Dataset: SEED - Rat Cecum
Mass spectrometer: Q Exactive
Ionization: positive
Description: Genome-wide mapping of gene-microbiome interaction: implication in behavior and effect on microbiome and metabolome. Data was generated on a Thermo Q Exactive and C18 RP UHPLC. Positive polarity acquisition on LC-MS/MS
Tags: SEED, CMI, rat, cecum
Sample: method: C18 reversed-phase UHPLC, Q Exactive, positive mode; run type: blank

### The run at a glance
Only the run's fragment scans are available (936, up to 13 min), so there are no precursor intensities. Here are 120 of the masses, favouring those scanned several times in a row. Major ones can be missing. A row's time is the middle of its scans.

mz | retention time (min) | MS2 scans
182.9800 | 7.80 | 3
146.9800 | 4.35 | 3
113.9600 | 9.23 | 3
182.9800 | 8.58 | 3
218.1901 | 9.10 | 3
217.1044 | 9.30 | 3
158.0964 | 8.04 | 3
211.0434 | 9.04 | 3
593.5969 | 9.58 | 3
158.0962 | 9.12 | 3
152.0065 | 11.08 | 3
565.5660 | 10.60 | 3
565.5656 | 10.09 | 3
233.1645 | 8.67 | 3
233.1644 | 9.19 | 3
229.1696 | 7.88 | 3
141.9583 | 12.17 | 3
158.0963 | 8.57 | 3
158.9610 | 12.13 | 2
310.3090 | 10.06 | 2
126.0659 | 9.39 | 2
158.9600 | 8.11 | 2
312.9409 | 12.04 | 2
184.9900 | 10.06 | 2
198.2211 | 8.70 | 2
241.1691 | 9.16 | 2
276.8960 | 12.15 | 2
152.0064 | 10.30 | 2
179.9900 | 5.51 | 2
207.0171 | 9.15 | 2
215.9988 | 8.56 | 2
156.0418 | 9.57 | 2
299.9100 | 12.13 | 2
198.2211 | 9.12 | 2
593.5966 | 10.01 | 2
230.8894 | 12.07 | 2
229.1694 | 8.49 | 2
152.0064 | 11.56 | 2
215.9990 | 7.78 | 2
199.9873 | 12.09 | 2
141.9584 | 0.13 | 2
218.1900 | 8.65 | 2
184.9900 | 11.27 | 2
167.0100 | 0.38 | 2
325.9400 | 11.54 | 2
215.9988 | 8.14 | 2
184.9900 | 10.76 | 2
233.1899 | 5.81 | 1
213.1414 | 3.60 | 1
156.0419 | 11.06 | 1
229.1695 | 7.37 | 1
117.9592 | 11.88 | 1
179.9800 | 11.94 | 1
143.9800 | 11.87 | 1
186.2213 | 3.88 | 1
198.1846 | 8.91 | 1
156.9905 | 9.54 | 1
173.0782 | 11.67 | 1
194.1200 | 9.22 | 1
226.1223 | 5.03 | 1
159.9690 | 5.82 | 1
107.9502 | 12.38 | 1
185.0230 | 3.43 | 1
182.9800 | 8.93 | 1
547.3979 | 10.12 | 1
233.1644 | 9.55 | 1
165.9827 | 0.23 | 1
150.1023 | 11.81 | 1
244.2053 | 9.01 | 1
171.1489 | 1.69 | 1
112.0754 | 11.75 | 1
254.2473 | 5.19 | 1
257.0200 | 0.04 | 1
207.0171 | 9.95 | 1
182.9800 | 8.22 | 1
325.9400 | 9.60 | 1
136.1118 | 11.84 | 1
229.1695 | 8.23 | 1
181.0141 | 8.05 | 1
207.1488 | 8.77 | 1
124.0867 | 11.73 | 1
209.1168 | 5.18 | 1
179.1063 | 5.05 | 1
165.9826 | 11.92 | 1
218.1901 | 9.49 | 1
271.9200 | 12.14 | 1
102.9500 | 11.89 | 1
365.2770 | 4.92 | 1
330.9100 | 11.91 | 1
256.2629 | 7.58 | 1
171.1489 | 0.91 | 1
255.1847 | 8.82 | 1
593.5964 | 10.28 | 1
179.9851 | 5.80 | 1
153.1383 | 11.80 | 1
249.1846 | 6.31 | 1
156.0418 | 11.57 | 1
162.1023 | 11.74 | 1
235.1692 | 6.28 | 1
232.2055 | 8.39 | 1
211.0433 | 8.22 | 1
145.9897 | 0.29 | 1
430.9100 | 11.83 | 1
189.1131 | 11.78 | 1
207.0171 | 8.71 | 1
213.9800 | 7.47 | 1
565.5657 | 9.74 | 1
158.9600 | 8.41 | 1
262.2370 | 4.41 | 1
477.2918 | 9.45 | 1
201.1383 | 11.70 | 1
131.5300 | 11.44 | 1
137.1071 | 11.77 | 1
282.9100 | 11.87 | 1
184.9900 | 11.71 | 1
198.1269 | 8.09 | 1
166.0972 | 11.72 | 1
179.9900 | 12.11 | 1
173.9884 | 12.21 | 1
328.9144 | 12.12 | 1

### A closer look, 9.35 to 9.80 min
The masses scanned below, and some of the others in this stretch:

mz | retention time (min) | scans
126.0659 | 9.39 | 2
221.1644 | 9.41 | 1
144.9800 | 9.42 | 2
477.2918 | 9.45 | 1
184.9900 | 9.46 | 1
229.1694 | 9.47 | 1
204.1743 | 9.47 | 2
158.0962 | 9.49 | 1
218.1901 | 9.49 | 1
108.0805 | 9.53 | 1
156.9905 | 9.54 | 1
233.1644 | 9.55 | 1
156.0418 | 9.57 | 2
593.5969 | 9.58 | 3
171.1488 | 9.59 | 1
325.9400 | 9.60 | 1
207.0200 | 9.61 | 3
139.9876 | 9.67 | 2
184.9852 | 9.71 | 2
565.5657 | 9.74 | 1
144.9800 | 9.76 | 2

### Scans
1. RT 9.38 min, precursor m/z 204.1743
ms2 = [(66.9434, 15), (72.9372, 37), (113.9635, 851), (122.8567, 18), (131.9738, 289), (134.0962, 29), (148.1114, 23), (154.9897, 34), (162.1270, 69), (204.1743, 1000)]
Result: Best ion formula, uncertain: C14H22N+. A better scan would help confirm this. Some main peaks are unassigned, so the spectrum may be mixed.

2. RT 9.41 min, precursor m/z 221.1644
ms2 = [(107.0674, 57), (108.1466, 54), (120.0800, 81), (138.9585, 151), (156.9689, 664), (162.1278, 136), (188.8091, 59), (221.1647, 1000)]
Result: Ion formula C13H21N2O+; adduct and structure open. A better scan would help confirm this.

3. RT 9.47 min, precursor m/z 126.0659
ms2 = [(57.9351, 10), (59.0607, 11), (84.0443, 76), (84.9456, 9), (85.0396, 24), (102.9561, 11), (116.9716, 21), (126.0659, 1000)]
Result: Peaks explained: 85.0396 C3H5N2O+, 84.0443 C4H6NO+, 59.0607 C2H7N2+. Ion formula C5H8N3O+; adduct and structure open.

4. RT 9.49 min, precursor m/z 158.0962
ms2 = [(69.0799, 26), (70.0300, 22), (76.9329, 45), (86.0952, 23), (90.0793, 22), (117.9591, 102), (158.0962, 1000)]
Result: Likely inorganic or metal-containing ion. A better scan would help confirm this.

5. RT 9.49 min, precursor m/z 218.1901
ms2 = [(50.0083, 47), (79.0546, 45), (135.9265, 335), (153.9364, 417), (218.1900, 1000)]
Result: Best ion formula, uncertain: C15H24N+.

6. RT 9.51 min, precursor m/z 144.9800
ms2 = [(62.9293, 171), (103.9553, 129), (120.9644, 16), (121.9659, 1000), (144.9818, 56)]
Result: Likely inorganic or metal-containing ion. A better scan would help confirm this.

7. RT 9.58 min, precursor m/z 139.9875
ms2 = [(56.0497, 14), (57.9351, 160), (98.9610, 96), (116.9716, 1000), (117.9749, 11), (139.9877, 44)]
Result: Likely inorganic or metal-containing ion.

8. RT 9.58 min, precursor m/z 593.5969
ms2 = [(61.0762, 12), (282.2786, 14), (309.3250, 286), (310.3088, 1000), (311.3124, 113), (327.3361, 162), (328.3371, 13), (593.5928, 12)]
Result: Ion formula C38H77N2O2+; adduct and structure open.

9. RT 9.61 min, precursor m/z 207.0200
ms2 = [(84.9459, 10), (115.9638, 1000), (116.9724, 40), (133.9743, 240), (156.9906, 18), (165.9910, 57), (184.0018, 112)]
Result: Likely inorganic or metal-containing ion. A better scan would help confirm this.

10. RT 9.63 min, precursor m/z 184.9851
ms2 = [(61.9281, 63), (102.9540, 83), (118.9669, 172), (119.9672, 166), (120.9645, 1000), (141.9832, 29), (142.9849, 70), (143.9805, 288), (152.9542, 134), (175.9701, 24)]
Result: Likely inorganic or metal-containing ion.

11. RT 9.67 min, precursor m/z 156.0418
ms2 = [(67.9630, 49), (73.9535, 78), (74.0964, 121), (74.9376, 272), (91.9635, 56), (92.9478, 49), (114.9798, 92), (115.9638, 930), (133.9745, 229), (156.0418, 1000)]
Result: Likely inorganic or metal-containing ion.

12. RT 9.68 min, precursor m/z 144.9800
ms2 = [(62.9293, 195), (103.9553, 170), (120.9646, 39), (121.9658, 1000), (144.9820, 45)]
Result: Likely inorganic or metal-containing ion. A better scan would help confirm this.

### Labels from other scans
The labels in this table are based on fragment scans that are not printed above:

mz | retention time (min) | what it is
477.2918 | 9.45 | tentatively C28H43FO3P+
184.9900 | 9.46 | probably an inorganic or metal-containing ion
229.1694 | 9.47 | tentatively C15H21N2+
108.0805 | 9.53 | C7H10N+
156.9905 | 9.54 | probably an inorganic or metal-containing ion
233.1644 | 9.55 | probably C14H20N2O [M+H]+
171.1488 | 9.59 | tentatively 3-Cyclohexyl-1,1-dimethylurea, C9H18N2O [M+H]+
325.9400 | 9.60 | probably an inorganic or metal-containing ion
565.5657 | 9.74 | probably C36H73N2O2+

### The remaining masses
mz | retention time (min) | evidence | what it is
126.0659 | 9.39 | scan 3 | C5H8N3O+
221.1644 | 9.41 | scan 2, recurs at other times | probably C13H21N2O+ (perhaps background, or a peak's tail)
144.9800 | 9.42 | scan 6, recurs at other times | probably an inorganic or metal-containing ion (perhaps background, or a peak's tail)
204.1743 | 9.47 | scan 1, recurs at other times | tentatively C14H22N+ (the spectrum may be mixed) (perhaps background, or a peak's tail)
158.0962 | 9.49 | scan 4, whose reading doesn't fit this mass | unlabelled
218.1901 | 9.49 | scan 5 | tentatively C15H24N+
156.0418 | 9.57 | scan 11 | probably an inorganic or metal-containing ion
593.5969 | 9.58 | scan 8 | probably C38H77N2O2+
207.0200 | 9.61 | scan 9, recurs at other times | probably an inorganic or metal-containing ion (perhaps background, or a peak's tail)
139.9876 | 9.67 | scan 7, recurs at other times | probably an inorganic or metal-containing ion (perhaps background, or a peak's tail)
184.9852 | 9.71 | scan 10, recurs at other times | probably an inorganic or metal-containing ion (perhaps background, or a peak's tail)
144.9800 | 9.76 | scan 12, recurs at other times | probably an inorganic or metal-containing ion (perhaps background, or a peak's tail)